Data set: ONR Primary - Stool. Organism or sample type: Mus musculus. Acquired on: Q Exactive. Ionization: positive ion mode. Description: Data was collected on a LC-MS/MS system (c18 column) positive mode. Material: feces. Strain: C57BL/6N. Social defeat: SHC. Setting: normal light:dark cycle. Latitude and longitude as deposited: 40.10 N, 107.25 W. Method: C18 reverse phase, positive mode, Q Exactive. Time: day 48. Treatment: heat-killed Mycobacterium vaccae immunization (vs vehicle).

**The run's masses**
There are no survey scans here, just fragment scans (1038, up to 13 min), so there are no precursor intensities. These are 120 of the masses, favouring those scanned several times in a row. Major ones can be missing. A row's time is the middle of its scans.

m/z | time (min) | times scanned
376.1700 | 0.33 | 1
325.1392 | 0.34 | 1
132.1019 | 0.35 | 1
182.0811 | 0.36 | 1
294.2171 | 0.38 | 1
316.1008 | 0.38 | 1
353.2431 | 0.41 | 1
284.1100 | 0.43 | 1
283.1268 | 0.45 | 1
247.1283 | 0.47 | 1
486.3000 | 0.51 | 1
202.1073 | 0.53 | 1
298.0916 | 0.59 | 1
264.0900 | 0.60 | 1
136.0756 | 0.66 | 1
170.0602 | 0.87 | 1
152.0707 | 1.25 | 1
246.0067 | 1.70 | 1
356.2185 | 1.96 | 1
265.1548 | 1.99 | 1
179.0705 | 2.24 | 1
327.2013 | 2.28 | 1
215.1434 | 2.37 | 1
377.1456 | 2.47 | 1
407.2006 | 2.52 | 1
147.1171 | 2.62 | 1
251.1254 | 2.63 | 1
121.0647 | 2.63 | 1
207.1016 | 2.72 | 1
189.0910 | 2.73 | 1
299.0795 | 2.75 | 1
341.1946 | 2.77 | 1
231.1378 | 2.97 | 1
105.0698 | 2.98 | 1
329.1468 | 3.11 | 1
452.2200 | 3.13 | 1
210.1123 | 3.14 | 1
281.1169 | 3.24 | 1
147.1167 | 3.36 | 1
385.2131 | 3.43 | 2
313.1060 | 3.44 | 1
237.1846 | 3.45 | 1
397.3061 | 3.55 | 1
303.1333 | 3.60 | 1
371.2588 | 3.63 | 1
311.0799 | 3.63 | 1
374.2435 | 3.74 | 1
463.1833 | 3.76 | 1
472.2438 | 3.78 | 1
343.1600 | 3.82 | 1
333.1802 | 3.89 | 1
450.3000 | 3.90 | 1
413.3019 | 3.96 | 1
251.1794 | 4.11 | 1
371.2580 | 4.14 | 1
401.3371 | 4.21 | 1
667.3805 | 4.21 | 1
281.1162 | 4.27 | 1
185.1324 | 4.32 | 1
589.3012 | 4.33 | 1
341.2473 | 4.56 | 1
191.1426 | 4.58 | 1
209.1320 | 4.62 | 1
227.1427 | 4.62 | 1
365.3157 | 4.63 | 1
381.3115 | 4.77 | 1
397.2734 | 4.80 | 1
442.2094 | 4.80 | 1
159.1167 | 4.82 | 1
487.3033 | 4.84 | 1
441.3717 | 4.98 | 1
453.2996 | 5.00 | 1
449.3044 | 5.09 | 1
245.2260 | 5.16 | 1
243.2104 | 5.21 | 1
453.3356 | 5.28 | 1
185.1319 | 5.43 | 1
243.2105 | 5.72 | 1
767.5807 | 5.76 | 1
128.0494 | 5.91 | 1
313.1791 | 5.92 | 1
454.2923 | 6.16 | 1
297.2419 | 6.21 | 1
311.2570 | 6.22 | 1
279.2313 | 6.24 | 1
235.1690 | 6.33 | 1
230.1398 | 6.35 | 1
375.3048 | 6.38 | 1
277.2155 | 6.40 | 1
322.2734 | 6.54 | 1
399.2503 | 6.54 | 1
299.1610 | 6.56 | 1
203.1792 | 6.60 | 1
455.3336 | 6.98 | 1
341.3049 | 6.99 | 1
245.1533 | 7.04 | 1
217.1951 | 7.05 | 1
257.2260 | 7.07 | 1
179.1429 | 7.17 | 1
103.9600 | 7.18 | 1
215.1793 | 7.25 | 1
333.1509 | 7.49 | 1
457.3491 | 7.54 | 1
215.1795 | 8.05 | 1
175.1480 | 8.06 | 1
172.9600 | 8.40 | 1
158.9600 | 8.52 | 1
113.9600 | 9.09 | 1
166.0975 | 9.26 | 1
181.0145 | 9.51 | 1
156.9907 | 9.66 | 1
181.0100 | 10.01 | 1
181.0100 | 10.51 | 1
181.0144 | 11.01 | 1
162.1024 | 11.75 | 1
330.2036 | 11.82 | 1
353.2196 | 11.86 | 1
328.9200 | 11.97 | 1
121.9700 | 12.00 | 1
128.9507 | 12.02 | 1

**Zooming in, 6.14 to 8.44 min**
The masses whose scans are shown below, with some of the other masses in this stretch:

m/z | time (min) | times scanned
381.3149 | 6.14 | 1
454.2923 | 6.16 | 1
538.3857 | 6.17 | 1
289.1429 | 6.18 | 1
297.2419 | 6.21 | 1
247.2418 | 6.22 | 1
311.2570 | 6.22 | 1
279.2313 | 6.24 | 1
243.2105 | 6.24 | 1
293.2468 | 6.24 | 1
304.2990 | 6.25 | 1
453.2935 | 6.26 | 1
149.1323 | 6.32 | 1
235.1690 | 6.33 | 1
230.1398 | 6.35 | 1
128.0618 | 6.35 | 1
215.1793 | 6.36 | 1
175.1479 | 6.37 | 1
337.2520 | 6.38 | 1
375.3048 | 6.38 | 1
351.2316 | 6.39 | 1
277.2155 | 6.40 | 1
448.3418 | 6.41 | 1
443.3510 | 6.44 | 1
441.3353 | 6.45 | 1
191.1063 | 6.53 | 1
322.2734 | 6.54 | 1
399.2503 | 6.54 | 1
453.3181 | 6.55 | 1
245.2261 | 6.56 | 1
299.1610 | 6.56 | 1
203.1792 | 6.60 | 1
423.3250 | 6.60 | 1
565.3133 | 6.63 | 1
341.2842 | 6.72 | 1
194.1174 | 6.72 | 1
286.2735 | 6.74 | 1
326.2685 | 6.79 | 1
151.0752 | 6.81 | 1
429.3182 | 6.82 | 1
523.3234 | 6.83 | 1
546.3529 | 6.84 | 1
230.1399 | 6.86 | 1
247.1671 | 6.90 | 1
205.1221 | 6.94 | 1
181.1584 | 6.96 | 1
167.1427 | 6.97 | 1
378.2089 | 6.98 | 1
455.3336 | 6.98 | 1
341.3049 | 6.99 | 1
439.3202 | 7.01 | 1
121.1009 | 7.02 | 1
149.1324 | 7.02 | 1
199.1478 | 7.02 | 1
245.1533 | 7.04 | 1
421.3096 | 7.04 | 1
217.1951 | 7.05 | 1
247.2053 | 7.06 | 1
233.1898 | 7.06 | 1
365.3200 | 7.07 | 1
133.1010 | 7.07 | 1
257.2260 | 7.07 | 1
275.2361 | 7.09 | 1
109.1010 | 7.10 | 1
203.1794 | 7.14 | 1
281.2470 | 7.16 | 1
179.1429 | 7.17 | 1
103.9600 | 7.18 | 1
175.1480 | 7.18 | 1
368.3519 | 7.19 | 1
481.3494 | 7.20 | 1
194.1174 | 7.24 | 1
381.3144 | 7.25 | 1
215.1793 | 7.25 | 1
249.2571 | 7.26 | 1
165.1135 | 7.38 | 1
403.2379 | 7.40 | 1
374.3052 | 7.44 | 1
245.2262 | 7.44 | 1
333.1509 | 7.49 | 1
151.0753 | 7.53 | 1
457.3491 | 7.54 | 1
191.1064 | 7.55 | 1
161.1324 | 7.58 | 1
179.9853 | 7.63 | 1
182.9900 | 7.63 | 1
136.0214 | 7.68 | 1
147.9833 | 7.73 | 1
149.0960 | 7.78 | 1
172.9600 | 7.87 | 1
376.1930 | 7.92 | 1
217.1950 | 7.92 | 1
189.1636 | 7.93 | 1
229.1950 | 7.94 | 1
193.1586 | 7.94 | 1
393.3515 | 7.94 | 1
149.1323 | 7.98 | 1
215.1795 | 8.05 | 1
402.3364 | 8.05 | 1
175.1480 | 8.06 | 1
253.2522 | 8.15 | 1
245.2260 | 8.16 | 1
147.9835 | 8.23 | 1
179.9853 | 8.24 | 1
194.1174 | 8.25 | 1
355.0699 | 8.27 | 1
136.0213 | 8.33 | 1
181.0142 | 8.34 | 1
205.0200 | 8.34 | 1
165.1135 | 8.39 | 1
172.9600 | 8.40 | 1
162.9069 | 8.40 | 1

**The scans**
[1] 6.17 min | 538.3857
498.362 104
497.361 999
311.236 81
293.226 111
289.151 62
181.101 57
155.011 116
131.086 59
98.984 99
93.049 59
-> The ion is C27H57NO7P+. Confidence 0.97.
Annotated peaks: 497.361 = C25H54O7P+ | 311.236 = C15H36O4P+ | 293.226 = C22H29+ | 181.101 = C14H13+ | 155.011 = C3H8O5P+ | 131.086 = C10H11+ | 98.984 = H4O4P+

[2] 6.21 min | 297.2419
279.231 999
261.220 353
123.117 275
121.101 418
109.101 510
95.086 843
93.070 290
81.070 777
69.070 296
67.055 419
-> Tentatively the lipid FA 18:1;O2 (C18H34O4, [M+H-H2O]+). Confidence 0.55.
Annotated peaks: 279.231 = C18H31O2+ | 261.220 = C18H29O+ | 123.117 = C9H15+ | 121.101 = C9H13+ | 109.101 = C8H13+ | 95.086 = C7H11+ | 93.070 = C7H9+ | 81.070 = C6H9+ | 69.070 = C5H9+ | 67.055 = C5H7+

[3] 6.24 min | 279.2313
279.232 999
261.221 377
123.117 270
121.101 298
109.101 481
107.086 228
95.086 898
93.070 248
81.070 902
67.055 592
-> Comes out with scan 2, and the two masses fit one molecule, C18H34O4, as [M+H-H2O]+ there and [M+H-2H2O]+ here. The ion is then C18H31O2+.
Annotated peaks: 279.232 = C18H31O2+ (precursor) | 261.221 = C18H29O+ | 123.117 = C9H15+ | 121.101 = C9H13+ | 109.101 = C8H13+ | 107.086 = C8H11+ | 95.086 = C7H11+ | 93.070 = C7H9+ | 81.070 = C6H9+ | 67.055 = C5H7+

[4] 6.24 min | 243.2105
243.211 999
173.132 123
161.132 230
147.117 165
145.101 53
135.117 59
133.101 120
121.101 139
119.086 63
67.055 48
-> The ion is C18H27+. Confidence 1.00.
Annotated peaks: 243.211 = C18H27+ (precursor) | 173.132 = C13H17+ | 161.132 = C12H17+ | 147.117 = C11H15+ | 145.101 = C11H13+ | 135.117 = C10H15+ | 133.101 = C10H13+ | 121.101 = C9H13+ | 119.086 = C9H11+ | 67.055 = C5H7+

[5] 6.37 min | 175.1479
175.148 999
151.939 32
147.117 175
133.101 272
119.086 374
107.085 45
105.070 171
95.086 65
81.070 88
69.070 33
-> The ion is C13H19+. Confidence 1.00.
Possible structures for C13H20O [M+H-H2O]+ (probability): 2,5,5-trimethyl-1,3,6,7-tetrahydronaphthalen-2-ol, CC1(O)CC=C2C(=CCCC2(C)C)C1 (12%) | CC1=CC2=CC(O)CC(C)(C)C2CC1 (in silico) (3%) | other (85%)
Annotated peaks: 175.148 = C13H19+ (precursor) | 147.117 = C11H15+ | 133.101 = C10H13+ | 119.086 = C9H11+ | 107.085 = C8H11+ | 105.070 = C8H9+ | 95.086 = C7H11+ | 81.070 = C6H9+ | 69.070 = C5H9+

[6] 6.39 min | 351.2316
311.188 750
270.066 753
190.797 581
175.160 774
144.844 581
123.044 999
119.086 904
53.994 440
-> Likely formula C24H30O2 ([M+H]+, ion C24H31O2+).

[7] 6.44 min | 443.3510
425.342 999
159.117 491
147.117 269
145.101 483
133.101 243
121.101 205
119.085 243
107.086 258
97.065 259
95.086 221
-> The ion is C29H47O3+. Confidence 0.96.
Annotated peaks: 425.342 = C29H45O2+ | 159.117 = C12H15+ | 147.117 = C11H15+ | 145.101 = C11H13+ | 133.101 = C10H13+ | 121.101 = C9H13+ | 119.085 = C9H11+ | 107.086 = C8H11+ | 97.065 = C6H9O+ | 95.086 = C7H11+

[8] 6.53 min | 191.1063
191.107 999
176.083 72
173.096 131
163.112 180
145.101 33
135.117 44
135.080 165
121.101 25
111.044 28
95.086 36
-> The ion is C12H15O2+. Confidence 1.00.
Annotated peaks: 191.107 = C12H15O2+ (precursor) | 176.083 = C11H12O2+• | 173.096 = C12H13O+ | 163.112 = C11H15O+ | 145.101 = C11H13+ | 135.117 = C10H15+ | 135.080 = C9H11O+ | 121.101 = C9H13+ | 111.044 = C6H7O2+ | 95.086 = C7H11+

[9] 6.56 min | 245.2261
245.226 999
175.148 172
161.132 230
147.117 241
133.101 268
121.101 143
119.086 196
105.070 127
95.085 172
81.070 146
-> The ion is C18H29+. Confidence 1.00.
Annotated peaks: 245.226 = C18H29+ (precursor) | 175.148 = C13H19+ | 161.132 = C12H17+ | 147.117 = C11H15+ | 133.101 = C10H13+ | 121.101 = C9H13+ | 119.086 = C9H11+ | 105.070 = C8H9+ | 95.085 = C7H11+ | 81.070 = C6H9+

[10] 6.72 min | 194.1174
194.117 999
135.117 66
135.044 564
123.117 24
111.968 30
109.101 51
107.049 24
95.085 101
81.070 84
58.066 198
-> The ion is C11H16NO2+. Confidence 1.00.
Annotated peaks: 194.117 = C11H16NO2+ (precursor) | 135.117 = C10H15+ | 135.044 = C8H7O2+ | 123.117 = C9H15+ | 109.101 = C8H13+ | 107.049 = C7H7O+ | 95.085 = C7H11+ | 81.070 = C6H9+ | 58.066 = C3H8N+

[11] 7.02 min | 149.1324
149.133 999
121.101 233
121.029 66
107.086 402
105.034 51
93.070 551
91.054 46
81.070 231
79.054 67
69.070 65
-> The ion is C11H17+. Confidence 1.00.
Annotated peaks: 149.133 = C11H17+ (precursor) | 121.101 = C9H13+ | 107.086 = C8H11+ | 93.070 = C7H9+ | 91.054 = C7H7+ | 81.070 = C6H9+ | 79.054 = C6H7+ | 69.070 = C5H9+

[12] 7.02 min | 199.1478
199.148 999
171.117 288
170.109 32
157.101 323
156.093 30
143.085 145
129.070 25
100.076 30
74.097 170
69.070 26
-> The ion is C15H19+. Confidence 1.00.
Annotated peaks: 199.148 = C15H19+ (precursor) | 171.117 = C13H15+ | 157.101 = C12H13+ | 143.085 = C11H11+ | 129.070 = C10H9+ | 69.070 = C5H9+

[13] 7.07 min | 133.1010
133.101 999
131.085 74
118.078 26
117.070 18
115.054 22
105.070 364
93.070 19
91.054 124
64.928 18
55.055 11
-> The ion is C10H13+. Confidence 1.00.
Annotated peaks: 133.101 = C10H13+ (precursor) | 117.070 = C9H9+ | 105.070 = C8H9+ | 93.070 = C7H9+ | 91.054 = C7H7+

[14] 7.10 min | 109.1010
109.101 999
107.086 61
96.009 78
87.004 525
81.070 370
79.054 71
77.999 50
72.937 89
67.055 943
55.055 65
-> The ion is C8H13+. Confidence 1.00.
Annotated peaks: 109.101 = C8H13+ (precursor) | 81.070 = C6H9+ | 79.054 = C6H7+ | 67.055 = C5H7+ | 55.055 = C4H7+

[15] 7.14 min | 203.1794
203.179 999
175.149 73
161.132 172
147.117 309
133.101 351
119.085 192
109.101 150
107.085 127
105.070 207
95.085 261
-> The ion is C15H23+. Confidence 1.00.
Annotated peaks: 203.179 = C15H23+ (precursor) | 175.149 = C13H19+ | 161.132 = C12H17+ | 147.117 = C11H15+ | 133.101 = C10H13+ | 119.085 = C9H11+ | 109.101 = C8H13+ | 107.085 = C8H11+ | 105.070 = C8H9+ | 95.085 = C7H11+

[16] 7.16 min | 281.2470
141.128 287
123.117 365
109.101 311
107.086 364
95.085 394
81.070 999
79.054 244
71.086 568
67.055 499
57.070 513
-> The ion is C18H33O2+. Confidence 1.00.
Annotated peaks: 141.128 = C9H17O+ | 123.117 = C9H15+ | 109.101 = C8H13+ | 107.086 = C8H11+ | 95.085 = C7H11+ | 81.070 = C6H9+ | 79.054 = C6H7+ | 71.086 = C5H11+ | 67.055 = C5H7+ | 57.070 = C4H9+

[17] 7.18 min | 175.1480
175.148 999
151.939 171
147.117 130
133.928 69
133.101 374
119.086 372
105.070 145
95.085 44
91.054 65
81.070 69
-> The ion is C13H19+. Confidence 1.00.
Annotated peaks: 175.148 = C13H19+ (precursor) | 147.117 = C11H15+ | 133.101 = C10H13+ | 119.086 = C9H11+ | 105.070 = C8H9+ | 95.085 = C7H11+ | 91.054 = C7H7+ | 81.070 = C6H9+

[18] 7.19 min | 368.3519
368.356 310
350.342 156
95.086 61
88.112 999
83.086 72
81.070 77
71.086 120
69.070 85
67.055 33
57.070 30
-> Level 3: related to the [M+H]+ ion of 3-hydroxyoctadecanoyl amylamine, CCCCCCCCCCCCCCCC(O)CC(=O)NCCCCC, with -H2 (-2.0157 Da). 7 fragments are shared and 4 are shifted. Ion C23H46NO2+, neutral C23H45NO2. The formula is firmer than the structure.
Annotated peaks: 368.356 = C23H46NO2+ (precursor) | 350.342 = C23H44NO+ | 95.086 = C7H11+ | 88.112 = C5H14N+ | 83.086 = C6H11+ | 81.070 = C6H9+ | 71.086 = C5H11+ | 69.070 = C5H9+ | 67.055 = C5H7+ | 57.070 = C4H9+

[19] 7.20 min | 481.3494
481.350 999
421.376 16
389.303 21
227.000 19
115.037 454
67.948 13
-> Candidate ion formulas, none certain: C26H50NaO6+, score 0.11.

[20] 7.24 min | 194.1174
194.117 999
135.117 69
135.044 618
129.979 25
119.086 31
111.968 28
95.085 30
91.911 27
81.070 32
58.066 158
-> The ion is C11H16NO2+. Confidence 1.00.
Annotated peaks: 194.117 = C11H16NO2+ (precursor) | 135.117 = C10H15+ | 135.044 = C8H7O2+ | 119.086 = C9H11+ | 95.085 = C7H11+ | 81.070 = C6H9+ | 58.066 = C3H8N+

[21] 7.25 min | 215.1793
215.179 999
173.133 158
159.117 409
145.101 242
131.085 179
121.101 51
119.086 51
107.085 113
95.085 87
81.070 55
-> The ion is C16H23+. Confidence 1.00.
Annotated peaks: 215.179 = C16H23+ (precursor) | 173.133 = C13H17+ | 159.117 = C12H15+ | 145.101 = C11H13+ | 131.085 = C10H11+ | 121.101 = C9H13+ | 119.086 = C9H11+ | 107.085 = C8H11+ | 95.085 = C7H11+ | 81.070 = C6H9+

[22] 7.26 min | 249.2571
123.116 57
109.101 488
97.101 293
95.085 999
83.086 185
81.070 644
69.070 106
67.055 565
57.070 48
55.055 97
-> The ion is C18H33+. Confidence 1.00.
Annotated peaks: 123.116 = C9H15+ | 109.101 = C8H13+ | 97.101 = C7H13+ | 95.085 = C7H11+ | 83.086 = C6H11+ | 81.070 = C6H9+ | 69.070 = C5H9+ | 67.055 = C5H7+ | 57.070 = C4H9+ | 55.055 = C4H7+

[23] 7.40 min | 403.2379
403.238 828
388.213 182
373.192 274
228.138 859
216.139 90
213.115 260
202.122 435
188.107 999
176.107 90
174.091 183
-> Ion formula probably C26H31N2O2+. Confidence 0.88.
Annotated peaks: 403.238 = C26H31N2O2+ (precursor) | 373.192 = C24H25N2O2+ | 228.138 = C15H18NO+ | 216.139 = C14H18NO+ | 213.115 = C14H15NO+• | 202.122 = C13H16NO+ | 188.107 = C12H14NO+ | 176.107 = C11H14NO+ | 174.091 = C11H12NO+

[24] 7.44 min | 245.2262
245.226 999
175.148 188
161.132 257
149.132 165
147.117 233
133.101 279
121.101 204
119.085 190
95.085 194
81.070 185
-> The ion is C18H29+. Confidence 1.00.
Annotated peaks: 245.226 = C18H29+ (precursor) | 175.148 = C13H19+ | 161.132 = C12H17+ | 149.132 = C11H17+ | 147.117 = C11H15+ | 133.101 = C10H13+ | 121.101 = C9H13+ | 119.085 = C9H11+ | 95.085 = C7H11+ | 81.070 = C6H9+

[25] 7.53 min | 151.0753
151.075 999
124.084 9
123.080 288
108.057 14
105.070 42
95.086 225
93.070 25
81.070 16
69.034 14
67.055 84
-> Likely formula C9H10O2 ([M+H]+, ion C9H11O2+). Confidence 0.72.
Possible structures for C9H10O2 [M+H]+ (probability): 2-Ethyl-4-(2-furanyl)-2-propenal, CCC(C=O)=Cc1ccco1 (12%) | 2-methyl-3-(3-methylfuran-2-yl)prop-2-enal, CC(C=O)=Cc1occc1C (6%) | other (82%)
Annotated peaks: 151.075 = C9H11O2+ (precursor) | 123.080 = C8H11O+ | 105.070 = C8H9+ | 95.086 = C7H11+ | 93.070 = C7H9+ | 81.070 = C6H9+ | 69.034 = C4H5O+ | 67.055 = C5H7+

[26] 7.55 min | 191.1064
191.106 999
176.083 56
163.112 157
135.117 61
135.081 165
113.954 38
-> The ion is C12H15O2+. Confidence 0.99.
Possible structures for C12H14O2 [M+H]+ (probability): 3,6,8-trimethyl-3,4-dihydrochromen-2-one, Cc1cc(C)c2c(c1)CC(C)C(=O)O2 (17%) | 7-hydroxy-5,8-dimethyl-3,4-dihydro-2H-naphthalen-1-one, Cc1cc(O)c(C)c2c1CCCC2=O (8%) | 7-methoxy-8-methyl-3,4-dihydro-2H-naphthalen-1-one, COc1ccc2c(c1C)C(=O)CCC2 (7%) | 7-methoxy-6-methyl-3,4-dihydro-2H-naphthalen-1-one, COc1cc2c(cc1C)CCCC2=O (7%) | other (61%)
Annotated peaks: 191.106 = C12H15O2+ (precursor) | 176.083 = C11H12O2+• | 163.112 = C11H15O+ | 135.117 = C10H15+ | 135.081 = C9H11O+

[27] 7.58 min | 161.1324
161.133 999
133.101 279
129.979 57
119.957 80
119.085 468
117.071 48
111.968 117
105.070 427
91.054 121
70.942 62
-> The ion is C12H17+. Confidence 1.00.
Possible structures for C12H18O [M+H-H2O]+ (probability): CC1(C)C2CC=C(C3(O)CC3)C1C2 (13%) | 2-ethenyl-6-ethylidenebicyclo[2.2.2]octan-2-ol, C=CC1(O)CC2CCC1C(=CC)C2 (8%) | other (79%)
Annotated peaks: 161.133 = C12H17+ (precursor) | 133.101 = C10H13+ | 119.085 = C9H11+ | 117.071 = C9H9+ | 105.070 = C8H9+ | 91.054 = C7H7+

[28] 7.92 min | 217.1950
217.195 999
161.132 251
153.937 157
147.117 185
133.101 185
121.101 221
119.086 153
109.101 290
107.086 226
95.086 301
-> The ion is C16H25+. Confidence 1.00.
Annotated peaks: 217.195 = C16H25+ (precursor) | 161.132 = C12H17+ | 147.117 = C11H15+ | 133.101 = C10H13+ | 121.101 = C9H13+ | 119.086 = C9H11+ | 109.101 = C8H13+ | 107.086 = C8H11+ | 95.086 = C7H11+

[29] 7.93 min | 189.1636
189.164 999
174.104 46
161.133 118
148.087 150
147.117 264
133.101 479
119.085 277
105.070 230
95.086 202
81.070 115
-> The ion is C14H21+. Confidence 1.00.
Possible structures for C14H22O [M+H-H2O]+ (probability): C=C(C)C1CCC2(C)CCC(O)C=C2C1 (9%) | CC1=CC2(C=CC(C)O2)C(C(C)C)CC1 (3%) | 7,7-dimethyl-6-methylidenetricyclo[6.2.1.01,5]undecan-3-ol, C=C1C2CC(O)CC23CCC(C3)C1(C)C (3%) | other (85%)
Annotated peaks: 189.164 = C14H21+ (precursor) | 161.133 = C12H17+ | 147.117 = C11H15+ | 133.101 = C10H13+ | 119.085 = C9H11+ | 105.070 = C8H9+ | 95.086 = C7H11+ | 81.070 = C6H9+

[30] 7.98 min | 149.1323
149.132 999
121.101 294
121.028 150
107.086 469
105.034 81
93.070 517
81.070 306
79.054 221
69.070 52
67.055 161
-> The ion is C11H17+. Confidence 1.00.
Annotated peaks: 149.132 = C11H17+ (precursor) | 121.101 = C9H13+ | 107.086 = C8H11+ | 93.070 = C7H9+ | 81.070 = C6H9+ | 79.054 = C6H7+ | 69.070 = C5H9+ | 67.055 = C5H7+

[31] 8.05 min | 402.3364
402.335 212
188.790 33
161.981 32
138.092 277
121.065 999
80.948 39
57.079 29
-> The ion is C26H44NO2+. Confidence 0.99. Likely class: Phenols.
Annotated peaks: 402.335 = C26H44NO2+ (precursor) | 138.092 = C8H12NO+ | 121.065 = C8H9O+

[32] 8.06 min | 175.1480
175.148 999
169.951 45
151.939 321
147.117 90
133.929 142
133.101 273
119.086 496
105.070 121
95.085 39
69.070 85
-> The ion is C13H19+. Confidence 1.00.
Annotated peaks: 175.148 = C13H19+ (precursor) | 147.117 = C11H15+ | 133.101 = C10H13+ | 119.086 = C9H11+ | 105.070 = C8H9+ | 95.085 = C7H11+ | 69.070 = C5H9+

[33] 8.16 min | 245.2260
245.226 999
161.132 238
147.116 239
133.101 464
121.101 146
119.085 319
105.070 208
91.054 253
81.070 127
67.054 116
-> The ion is C18H29+. Confidence 1.00.
Annotated peaks: 245.226 = C18H29+ (precursor) | 161.132 = C12H17+ | 147.116 = C11H15+ | 133.101 = C10H13+ | 121.101 = C9H13+ | 119.085 = C9H11+ | 105.070 = C8H9+ | 91.054 = C7H7+ | 81.070 = C6H9+ | 67.054 = C5H7+

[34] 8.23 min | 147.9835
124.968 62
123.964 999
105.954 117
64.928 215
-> Likely inorganic or metal-containing ion. Confidence 0.80.

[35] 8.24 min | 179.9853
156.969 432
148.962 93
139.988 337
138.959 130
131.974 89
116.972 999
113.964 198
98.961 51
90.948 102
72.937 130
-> Probably not a sample metabolite as such: iron adduct ion, FeC5H6N3O+. Confidence 0.97.

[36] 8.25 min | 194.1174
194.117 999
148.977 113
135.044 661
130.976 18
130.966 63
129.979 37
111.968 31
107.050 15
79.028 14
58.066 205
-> [M]+ of C11H16NO2; best candidate, uncertain: (4-carboxyphenyl)methyl-trimethylazanium, C[N+](C)(C)Cc1ccc(C(=O)O)cc1. Confidence 0.57.
Possible structures for C11H16NO2 [M]+ (probability): (4-carboxyphenyl)methyl-trimethylazanium, C[N+](C)(C)Cc1ccc(C(=O)O)cc1 (57%) | (3-carboxyphenyl)methyl-trimethylazanium, C[N+](C)(C)Cc1cccc(C(=O)O)c1 (6%) | other (37%)
Annotated peaks: 194.117 = C11H16NO2+ (precursor) | 135.044 = C8H7O2+ | 58.066 = C3H8N+

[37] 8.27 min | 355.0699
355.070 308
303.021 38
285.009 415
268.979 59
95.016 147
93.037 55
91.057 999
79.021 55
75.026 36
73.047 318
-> Likely siloxane background ion. Confidence 0.95.

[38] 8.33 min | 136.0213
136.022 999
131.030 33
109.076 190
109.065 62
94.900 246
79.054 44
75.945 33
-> Not annotated.

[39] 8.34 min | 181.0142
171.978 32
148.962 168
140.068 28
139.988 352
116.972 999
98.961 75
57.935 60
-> Likely inorganic or metal-containing ion. Confidence 0.80.

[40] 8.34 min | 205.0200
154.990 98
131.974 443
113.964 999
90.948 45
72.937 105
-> Likely inorganic or metal-containing ion. Confidence 0.80.

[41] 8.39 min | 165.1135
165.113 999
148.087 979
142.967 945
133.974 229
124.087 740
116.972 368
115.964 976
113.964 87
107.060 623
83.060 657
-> Ion formula probably C8H13N4+. Confidence 0.80.
Annotated peaks: 165.113 = C8H13N4+ (precursor) | 148.087 = C8H10N3+ | 124.087 = C6H10N3+ | 107.060 = C6H7N2+ | 83.060 = C4H7N2+

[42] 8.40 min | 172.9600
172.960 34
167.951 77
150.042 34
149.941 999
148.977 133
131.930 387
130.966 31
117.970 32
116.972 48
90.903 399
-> Likely inorganic or metal-containing ion. Confidence 0.80.

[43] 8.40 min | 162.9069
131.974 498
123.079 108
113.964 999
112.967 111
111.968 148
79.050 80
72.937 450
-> Likely inorganic or metal-containing ion. Confidence 0.80.

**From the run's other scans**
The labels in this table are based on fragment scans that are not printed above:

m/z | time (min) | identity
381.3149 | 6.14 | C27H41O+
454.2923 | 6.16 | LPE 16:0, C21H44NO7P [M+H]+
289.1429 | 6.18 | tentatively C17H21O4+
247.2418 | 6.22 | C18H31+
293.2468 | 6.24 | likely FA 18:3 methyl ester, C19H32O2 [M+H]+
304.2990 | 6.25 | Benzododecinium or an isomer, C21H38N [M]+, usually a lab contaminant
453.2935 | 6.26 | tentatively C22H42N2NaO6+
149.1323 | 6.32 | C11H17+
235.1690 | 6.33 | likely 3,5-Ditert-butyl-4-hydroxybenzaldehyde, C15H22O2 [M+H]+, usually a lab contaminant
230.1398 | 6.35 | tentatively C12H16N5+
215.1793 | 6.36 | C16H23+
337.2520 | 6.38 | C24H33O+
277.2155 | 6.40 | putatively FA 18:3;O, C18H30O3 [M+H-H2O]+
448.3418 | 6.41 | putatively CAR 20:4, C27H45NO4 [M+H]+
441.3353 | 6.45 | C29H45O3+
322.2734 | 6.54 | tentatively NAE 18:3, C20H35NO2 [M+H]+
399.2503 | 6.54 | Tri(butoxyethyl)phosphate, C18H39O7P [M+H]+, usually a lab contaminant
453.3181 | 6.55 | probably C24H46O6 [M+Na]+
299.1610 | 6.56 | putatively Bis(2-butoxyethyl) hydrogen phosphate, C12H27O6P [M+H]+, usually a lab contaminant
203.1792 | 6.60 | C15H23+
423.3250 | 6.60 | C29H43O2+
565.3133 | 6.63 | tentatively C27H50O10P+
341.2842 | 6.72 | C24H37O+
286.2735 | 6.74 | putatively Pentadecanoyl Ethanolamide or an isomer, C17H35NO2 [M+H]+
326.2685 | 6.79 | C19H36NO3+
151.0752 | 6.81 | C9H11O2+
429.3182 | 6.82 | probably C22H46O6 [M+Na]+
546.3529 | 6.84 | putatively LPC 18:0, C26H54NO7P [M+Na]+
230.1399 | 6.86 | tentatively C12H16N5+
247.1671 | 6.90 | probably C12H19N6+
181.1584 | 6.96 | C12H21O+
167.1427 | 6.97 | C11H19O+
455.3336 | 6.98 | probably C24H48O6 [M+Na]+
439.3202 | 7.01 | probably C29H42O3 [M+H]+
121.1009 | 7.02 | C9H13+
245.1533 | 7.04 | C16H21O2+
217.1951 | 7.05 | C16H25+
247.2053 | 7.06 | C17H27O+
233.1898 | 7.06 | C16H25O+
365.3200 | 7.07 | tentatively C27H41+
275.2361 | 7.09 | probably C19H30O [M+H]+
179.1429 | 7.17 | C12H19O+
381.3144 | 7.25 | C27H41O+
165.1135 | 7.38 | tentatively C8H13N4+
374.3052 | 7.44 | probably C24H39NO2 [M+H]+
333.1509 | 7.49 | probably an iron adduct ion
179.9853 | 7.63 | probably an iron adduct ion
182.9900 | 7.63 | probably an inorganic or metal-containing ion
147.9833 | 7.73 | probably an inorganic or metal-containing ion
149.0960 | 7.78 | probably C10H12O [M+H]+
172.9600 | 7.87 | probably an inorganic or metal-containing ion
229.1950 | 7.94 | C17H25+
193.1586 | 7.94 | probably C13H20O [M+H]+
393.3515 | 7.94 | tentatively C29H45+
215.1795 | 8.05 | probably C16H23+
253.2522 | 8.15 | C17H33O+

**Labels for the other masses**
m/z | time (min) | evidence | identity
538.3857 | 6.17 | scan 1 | C27H57NO7P+
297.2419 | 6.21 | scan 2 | tentatively FA 18:1;O2, C18H34O4 [M+H-H2O]+
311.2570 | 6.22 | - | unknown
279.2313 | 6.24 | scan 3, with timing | probably [M+H-2H2O]+ of the molecule that gives 297.2419 (tentatively FA 18:1;O2)
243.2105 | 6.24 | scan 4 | C18H27+
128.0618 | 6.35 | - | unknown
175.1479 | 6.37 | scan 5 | C13H19+
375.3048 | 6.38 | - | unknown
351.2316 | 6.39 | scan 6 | probably C24H30O2 [M+H]+
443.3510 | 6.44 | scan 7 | C29H47O3+
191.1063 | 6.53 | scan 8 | C12H15O2+
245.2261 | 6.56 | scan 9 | C18H29+
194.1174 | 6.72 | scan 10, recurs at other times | C11H16NO2+ (perhaps background, or a peak's tail)
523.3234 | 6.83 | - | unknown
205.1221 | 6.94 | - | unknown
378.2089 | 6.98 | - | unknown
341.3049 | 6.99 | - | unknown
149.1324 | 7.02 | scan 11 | C11H17+
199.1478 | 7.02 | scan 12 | C15H19+
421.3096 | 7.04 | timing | probably [M+H-H2O]+ of the molecule that gives 439.3202 (C29H42O3)
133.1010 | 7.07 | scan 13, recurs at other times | C10H13+ (perhaps background, or a peak's tail)
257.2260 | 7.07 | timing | probably [M+H-H2O]+ of the molecule that gives 275.2361 (C19H30O)
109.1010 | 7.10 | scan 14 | C8H13+
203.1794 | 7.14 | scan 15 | C15H23+
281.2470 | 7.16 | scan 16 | C18H33O2+
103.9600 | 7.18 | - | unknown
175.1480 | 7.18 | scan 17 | C13H19+
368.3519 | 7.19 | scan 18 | probably C23H45NO2 [M+H]+
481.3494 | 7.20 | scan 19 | unknown
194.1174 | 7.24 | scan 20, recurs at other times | C11H16NO2+ (perhaps background, or a peak's tail)
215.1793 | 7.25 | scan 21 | C16H23+
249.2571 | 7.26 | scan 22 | C18H33+
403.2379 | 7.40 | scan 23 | tentatively C26H31N2O2+
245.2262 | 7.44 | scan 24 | C18H29+
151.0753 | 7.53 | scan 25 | probably C9H10O2 [M+H]+
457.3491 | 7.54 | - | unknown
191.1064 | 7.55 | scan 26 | C12H15O2+
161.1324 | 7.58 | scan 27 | C12H17+
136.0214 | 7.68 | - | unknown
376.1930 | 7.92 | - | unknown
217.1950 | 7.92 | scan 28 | C16H25+
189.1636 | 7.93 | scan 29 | C14H21+
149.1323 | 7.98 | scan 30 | C11H17+
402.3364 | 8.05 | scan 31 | C26H44NO2+
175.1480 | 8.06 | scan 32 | C13H19+
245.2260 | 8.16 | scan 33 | C18H29+
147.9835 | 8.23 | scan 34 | probably an inorganic or metal-containing ion
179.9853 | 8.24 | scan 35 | probably an iron adduct ion
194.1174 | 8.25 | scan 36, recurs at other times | tentatively (4-carboxyphenyl)methyl-trimethylazanium, C11H16NO2 [M]+, usually a lab contaminant (perhaps background, or a peak's tail)
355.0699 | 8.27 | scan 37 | probably a siloxane background ion
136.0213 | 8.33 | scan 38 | unknown
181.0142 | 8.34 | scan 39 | probably an inorganic or metal-containing ion
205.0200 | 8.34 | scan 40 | probably an inorganic or metal-containing ion
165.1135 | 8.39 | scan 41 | tentatively C8H13N4+
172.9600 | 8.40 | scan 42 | probably an inorganic or metal-containing ion
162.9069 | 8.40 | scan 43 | probably an inorganic or metal-containing ion

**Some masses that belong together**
- At 6.21 min, 2 masses probably come from one molecule, tentatively FA 18:1;O2 (C18H34O4): 297.2419 [M+H-H2O]+ and 279.2313 [M+H-2H2O]+.
- At 7.01 min, 2 masses probably come from one molecule, C29H42O3: 439.3202 [M+H]+ and 421.3096 [M+H-H2O]+.
- At 7.09 min, 2 masses probably come from one molecule, C19H30O: 275.2361 [M+H]+ and 257.2260 [M+H-H2O]+.